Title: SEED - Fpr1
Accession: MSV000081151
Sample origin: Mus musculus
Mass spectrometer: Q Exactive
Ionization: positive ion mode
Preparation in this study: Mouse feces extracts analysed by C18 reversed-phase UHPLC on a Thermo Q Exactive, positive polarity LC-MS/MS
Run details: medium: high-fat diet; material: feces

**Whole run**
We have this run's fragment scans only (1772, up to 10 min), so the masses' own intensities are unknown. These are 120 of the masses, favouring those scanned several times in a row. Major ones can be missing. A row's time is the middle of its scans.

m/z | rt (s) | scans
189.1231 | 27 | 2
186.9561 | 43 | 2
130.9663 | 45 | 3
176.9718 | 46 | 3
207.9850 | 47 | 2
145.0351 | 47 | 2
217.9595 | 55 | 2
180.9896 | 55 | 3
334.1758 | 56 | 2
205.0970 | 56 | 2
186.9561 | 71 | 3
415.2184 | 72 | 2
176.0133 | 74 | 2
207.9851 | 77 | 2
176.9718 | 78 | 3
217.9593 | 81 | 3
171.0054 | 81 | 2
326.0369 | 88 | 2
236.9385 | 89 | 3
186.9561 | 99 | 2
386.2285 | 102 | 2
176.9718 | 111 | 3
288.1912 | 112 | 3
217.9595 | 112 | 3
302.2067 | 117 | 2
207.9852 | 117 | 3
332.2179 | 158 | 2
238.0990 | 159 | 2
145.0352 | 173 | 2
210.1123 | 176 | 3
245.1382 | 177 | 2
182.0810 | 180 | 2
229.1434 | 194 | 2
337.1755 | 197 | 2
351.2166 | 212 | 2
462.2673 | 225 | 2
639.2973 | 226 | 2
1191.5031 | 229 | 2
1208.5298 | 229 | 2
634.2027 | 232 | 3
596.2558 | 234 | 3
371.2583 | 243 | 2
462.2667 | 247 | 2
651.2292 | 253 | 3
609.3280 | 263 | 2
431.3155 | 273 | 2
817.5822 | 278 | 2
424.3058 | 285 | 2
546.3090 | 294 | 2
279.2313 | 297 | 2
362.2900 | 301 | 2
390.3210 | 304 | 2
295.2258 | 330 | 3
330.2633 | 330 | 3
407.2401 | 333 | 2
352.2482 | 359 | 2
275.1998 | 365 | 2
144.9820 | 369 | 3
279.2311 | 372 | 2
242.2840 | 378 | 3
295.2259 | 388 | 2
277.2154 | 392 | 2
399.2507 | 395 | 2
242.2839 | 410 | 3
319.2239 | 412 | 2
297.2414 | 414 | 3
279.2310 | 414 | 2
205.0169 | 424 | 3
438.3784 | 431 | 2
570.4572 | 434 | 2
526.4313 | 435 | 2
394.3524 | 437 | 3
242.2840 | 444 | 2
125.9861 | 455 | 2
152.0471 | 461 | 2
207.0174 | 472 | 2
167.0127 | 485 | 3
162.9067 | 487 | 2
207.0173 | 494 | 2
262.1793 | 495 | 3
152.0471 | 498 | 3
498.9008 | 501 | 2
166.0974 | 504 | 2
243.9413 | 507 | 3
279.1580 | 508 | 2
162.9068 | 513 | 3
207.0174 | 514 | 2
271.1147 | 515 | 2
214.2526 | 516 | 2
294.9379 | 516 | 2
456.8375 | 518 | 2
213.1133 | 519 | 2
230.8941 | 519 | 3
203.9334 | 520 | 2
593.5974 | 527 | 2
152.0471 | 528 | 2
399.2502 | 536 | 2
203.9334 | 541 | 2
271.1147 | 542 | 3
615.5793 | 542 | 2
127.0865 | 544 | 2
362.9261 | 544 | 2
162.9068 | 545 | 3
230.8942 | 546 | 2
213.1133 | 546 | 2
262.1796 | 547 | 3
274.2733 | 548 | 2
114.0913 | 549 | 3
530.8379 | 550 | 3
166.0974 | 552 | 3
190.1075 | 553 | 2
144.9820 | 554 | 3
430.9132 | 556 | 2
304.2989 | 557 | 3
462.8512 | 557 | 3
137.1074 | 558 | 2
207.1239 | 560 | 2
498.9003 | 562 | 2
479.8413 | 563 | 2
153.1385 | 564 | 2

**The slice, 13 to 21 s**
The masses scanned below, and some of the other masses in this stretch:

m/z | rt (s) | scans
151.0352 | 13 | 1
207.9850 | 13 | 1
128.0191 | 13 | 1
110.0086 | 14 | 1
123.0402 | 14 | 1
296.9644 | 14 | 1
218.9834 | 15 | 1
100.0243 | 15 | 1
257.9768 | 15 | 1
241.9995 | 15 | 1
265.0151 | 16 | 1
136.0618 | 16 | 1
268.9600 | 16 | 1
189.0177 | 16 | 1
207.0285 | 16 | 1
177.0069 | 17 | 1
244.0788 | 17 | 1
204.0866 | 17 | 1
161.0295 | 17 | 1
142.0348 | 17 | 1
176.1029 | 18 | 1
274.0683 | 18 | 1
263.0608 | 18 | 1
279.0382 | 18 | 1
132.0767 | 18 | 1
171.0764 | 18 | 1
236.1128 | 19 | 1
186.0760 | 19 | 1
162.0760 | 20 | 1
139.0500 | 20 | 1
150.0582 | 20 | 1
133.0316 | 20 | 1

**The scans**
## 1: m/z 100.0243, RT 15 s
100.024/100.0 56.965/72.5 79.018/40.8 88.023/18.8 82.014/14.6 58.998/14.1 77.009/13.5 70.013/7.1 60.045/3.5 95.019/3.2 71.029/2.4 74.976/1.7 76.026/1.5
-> Losses from the precursor: H2O to 82.014. Formula: undetermined. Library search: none.

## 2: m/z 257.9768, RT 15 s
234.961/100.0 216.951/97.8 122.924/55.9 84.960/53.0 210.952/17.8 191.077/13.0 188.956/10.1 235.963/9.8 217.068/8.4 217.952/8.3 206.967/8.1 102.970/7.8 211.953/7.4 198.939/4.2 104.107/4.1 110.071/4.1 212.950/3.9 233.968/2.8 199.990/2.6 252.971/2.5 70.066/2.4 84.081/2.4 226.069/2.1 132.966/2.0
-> Likely inorganic or metal-containing ion.

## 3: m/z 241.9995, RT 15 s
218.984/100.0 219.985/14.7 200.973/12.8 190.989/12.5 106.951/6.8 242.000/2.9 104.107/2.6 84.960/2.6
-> Likely inorganic or metal-containing ion.

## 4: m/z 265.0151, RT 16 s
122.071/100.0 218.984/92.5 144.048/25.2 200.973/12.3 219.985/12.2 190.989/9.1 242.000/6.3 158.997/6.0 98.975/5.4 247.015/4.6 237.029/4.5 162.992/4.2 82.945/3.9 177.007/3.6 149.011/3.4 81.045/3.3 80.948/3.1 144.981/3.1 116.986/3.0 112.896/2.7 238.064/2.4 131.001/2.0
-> Likely inorganic or metal-containing ion. This scan alone may not settle the call.

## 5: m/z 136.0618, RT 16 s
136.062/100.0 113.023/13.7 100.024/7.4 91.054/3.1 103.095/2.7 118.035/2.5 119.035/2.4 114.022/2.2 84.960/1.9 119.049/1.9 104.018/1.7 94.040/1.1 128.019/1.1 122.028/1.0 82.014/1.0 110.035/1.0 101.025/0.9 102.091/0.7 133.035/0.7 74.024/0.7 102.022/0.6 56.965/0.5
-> Ion formula C5H6N5+; adduct and structure open.

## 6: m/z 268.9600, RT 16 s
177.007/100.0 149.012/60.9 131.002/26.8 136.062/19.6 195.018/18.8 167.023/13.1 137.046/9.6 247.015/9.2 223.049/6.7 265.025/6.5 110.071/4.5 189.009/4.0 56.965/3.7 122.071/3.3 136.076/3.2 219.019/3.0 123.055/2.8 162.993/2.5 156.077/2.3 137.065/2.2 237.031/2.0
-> Formula: undetermined. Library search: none.

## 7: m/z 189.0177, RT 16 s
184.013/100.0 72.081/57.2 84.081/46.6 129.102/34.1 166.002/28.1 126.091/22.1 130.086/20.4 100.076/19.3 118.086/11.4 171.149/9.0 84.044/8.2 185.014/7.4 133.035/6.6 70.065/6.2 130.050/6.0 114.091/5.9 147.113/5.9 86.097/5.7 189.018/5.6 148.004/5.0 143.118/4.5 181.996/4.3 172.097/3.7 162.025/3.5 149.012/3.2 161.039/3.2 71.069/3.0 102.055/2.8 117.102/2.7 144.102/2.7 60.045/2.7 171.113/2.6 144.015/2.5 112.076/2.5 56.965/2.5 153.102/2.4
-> By mass alone: 84.044 C4H6NO+. Formula: undetermined. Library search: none.

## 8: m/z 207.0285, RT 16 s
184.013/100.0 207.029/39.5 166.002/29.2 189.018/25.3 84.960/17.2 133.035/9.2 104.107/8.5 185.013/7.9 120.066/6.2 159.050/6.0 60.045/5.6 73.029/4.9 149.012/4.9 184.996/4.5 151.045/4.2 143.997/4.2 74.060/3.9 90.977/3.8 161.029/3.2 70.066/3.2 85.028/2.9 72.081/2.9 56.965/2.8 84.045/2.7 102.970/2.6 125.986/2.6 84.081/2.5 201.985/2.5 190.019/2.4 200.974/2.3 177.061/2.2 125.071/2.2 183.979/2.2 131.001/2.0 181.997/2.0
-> Probably not a sample metabolite as such: calcium adduct ion, CaC4H11N2O5+.

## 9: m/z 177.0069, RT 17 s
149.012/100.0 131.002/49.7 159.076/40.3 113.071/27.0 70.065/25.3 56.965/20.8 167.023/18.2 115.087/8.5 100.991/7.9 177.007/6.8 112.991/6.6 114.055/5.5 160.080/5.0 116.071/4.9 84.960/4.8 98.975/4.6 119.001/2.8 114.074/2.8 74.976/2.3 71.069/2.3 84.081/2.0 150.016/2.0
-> Likely metal adduct ion.

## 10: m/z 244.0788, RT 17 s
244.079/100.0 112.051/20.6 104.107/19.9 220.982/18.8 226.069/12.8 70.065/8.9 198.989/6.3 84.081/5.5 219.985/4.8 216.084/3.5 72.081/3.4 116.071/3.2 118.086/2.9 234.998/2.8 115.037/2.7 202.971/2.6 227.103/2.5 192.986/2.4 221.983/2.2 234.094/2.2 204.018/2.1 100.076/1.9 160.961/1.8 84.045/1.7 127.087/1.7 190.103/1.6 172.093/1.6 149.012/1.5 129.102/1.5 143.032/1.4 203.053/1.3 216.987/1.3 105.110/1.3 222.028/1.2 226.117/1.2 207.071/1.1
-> Ion C8H15NNaO6+, likely [M+Na]+ of C8H15NO6; structure open.

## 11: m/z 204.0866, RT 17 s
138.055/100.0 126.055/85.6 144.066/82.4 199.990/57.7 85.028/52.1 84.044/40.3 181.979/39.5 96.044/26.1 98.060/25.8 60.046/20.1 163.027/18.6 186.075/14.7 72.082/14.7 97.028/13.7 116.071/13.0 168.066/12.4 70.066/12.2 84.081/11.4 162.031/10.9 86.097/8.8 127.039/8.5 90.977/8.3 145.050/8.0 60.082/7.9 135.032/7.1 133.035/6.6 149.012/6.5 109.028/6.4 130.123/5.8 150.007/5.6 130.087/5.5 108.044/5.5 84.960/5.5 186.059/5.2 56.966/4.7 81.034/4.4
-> Ion formula C8H14NO5+; adduct and structure open. May be an in-source fragment.
Annotated peaks:
  m/z 81.034 C5H5O+ (loss of C3H9NO4)
  m/z 84.044 C4H6NO+ (loss of C4H8O4)
  m/z 84.081 C5H10N+ (loss of C3H4O5)
  m/z 85.028 C4H5O2+ (loss of C4H9NO3)
  m/z 86.097 C5H12N+ (loss of C3H2O5)
  m/z 96.044 C5H6NO+ (loss of C3H8O4)
  m/z 97.028 C5H5O2+ (loss of C3H9NO3)
  m/z 98.060 C5H8NO+ (loss of C3H6O4)
  m/z 108.044 C6H6NO+
  m/z 109.028 C6H5O2+
  m/z 116.071 C5H10NO2+ (loss of C3H4O3)
  m/z 126.055 C6H8NO2+ (loss of C2H6O3)
  m/z 127.039 C6H7O3+ (loss of C2H7NO2)
  m/z 130.087 C6H12NO2+ (loss of C2H2O3)
  m/z 138.055 C7H8NO2+
  m/z 144.066 C6H10NO3+ (loss of C2H4O2)
  m/z 145.050 C6H9O4+ (loss of C2H5NO)
  m/z 168.066 C8H10NO3+ (loss of 2 H2O)

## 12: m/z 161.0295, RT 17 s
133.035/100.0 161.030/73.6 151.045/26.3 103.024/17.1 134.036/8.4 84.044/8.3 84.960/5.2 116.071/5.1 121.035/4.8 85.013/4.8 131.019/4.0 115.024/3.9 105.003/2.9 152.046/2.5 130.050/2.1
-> Probably not a sample metabolite as such: magnesium adduct ion, MgC4H9O5+.

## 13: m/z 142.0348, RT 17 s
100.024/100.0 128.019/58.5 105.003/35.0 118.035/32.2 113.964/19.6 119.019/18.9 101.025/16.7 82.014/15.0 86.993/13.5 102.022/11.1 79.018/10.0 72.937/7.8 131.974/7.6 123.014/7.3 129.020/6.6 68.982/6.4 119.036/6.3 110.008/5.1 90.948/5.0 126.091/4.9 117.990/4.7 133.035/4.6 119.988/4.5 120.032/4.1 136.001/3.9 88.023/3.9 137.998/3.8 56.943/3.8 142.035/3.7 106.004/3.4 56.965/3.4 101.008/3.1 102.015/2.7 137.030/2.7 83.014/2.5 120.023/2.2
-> Probably not a sample metabolite as such: magnesium adduct ion, MgC4H8NO3+.

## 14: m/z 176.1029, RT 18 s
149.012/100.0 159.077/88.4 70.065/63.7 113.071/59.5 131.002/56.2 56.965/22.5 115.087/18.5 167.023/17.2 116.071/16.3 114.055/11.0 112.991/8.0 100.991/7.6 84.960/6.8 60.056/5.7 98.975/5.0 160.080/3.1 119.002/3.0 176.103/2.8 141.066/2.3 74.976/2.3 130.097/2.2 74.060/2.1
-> Likely Citrulline, NC(=O)NCCCC(N)C(=O)O (C6H13N3O3, [M+H]+). Class: Carboxylic acids and derivatives.
Annotated peaks:
  m/z 70.065 C4H8N+ (loss of C2H6N2O3)
  m/z 113.071 C5H9N2O+ (loss of CH5NO2)
  m/z 114.055 C5H8NO2+ (loss of CH6N2O)
  m/z 115.087 C5H11N2O+ (loss of CH3NO2)
  m/z 116.071 C5H10NO2+ (*CCCC(N)C(=O)O)
  m/z 159.077 C6H11N2O3+ (loss of NH3)
  m/z 176.103 C6H14N3O3+ precursor
Ranked candidates for C6H13N3O3 [M+H]+:
  Citrulline, NC(=O)NCCCC(N)C(=O)O: 0.87
  not listed: 0.13

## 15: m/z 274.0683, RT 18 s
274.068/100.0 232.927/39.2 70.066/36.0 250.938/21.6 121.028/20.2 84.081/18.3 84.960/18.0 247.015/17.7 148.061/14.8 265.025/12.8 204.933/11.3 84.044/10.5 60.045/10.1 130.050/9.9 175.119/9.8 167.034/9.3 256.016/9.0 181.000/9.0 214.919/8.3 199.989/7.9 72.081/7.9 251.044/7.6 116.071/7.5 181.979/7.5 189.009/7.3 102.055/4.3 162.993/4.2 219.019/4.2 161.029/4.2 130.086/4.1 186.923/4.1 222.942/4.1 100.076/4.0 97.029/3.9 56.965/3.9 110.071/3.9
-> Ion formula C9H17KNO6+; adduct and structure open. Another ion of the same compound would help confirm this.

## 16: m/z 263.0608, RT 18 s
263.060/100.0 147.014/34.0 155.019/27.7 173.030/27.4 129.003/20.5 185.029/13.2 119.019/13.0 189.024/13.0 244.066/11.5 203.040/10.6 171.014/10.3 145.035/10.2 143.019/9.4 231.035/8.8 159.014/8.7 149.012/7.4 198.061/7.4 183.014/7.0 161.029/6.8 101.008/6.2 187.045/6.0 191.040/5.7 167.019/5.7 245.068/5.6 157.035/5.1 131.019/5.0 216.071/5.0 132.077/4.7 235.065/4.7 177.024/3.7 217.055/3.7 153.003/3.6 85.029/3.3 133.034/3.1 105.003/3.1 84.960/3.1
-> Losses from the precursor: CH4O to 231.035, C2H4O2 to 203.040, C5H8O4 to 131.019, C6H10O5 to 101.008. Formula: undetermined. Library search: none.

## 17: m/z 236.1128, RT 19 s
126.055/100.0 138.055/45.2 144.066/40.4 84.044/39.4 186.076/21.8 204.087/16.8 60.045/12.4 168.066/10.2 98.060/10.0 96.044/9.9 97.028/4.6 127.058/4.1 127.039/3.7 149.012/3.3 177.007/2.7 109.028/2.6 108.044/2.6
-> Likely Methyl 2-acetamido-2-deoxy-glucopyranoside, COC1OC(CO)C(O)C(O)C1NC(C)=O or a close isomer (C9H17NO6, [M+H]+).
Annotated peaks:
  m/z 60.045 C2H6NO+ (loss of C7H12O5)
  m/z 84.044 C4H6NO+ (loss of C5H12O5)
  m/z 96.044 C5H6NO+
  m/z 97.028 C5H5O2+
  m/z 98.060 C5H8NO+ (loss of C4H10O5)
  m/z 126.055 C6H8NO2+
  m/z 138.055 C7H8NO2+
  m/z 144.066 C6H10NO3+ (loss of C3H8O3)
  m/z 168.066 C8H10NO3+
  m/z 186.076 C8H12NO4+
  m/z 204.087 C8H14NO5+ (loss of CH4O)
Ranked candidates for C9H17NO6 [M+H]+:
  Methyl 2-acetamido-2-deoxy-glucopyranoside, COC1OC(CO)C(O)C(O)C1NC(C)=O: 0.30
  COC1OC(CO)C(O)C(NC(C)=O)C1O: 0.04
  COC1OC(C(O)CO)C(O)C1NC(C)=O: 0.03
  not listed: 0.63

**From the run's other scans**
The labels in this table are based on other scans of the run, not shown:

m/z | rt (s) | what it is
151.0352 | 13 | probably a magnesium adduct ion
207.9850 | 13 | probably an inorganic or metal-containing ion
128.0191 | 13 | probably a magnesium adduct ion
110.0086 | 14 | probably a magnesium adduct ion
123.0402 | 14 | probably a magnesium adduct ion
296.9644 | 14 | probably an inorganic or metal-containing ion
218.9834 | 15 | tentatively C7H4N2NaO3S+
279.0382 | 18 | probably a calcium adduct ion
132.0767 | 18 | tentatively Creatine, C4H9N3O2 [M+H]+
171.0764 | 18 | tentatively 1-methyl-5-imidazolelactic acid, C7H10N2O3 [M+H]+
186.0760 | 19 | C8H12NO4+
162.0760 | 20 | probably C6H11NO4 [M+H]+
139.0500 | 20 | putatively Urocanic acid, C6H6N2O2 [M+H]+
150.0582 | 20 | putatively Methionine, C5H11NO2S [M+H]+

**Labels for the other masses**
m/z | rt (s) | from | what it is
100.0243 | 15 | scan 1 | no label
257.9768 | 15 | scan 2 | probably an inorganic or metal-containing ion
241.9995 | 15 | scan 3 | probably an inorganic or metal-containing ion
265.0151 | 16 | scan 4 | probably an inorganic or metal-containing ion
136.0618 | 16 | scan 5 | probably C5H6N5+
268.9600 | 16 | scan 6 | no label
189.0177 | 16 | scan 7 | no label
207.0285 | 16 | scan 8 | probably a calcium adduct ion
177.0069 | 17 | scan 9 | probably a metal adduct ion
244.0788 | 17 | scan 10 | probably C8H15NO6 [M+Na]+
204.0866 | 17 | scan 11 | C8H14NO5+
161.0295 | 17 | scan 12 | probably a magnesium adduct ion
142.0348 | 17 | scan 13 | probably a magnesium adduct ion
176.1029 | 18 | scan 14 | likely Citrulline, C6H13N3O3 [M+H]+
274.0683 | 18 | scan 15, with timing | probably [M+K]+ of the molecule that gives 236.1128 (likely Methyl 2-acetamido-2-deoxy-glucopyranoside or an isomer)
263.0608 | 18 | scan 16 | no label
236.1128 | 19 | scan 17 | likely Methyl 2-acetamido-2-deoxy-glucopyranoside or an isomer, C9H17NO6 [M+H]+
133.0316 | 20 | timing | probably [M+H-NH3]+ of the molecule that gives 150.0582 (putatively Methionine)

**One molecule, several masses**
- At 19 s, 2 masses probably come from one molecule, likely Methyl 2-acetamido-2-deoxy-glucopyranoside or an isomer (C9H17NO6): 236.1128 [M+H]+ and 274.0683 [M+K]+.
- At 20 s, 2 masses probably come from one molecule, putatively Methionine (C5H11NO2S): 150.0582 [M+H]+ and 133.0316 [M+H-NH3]+.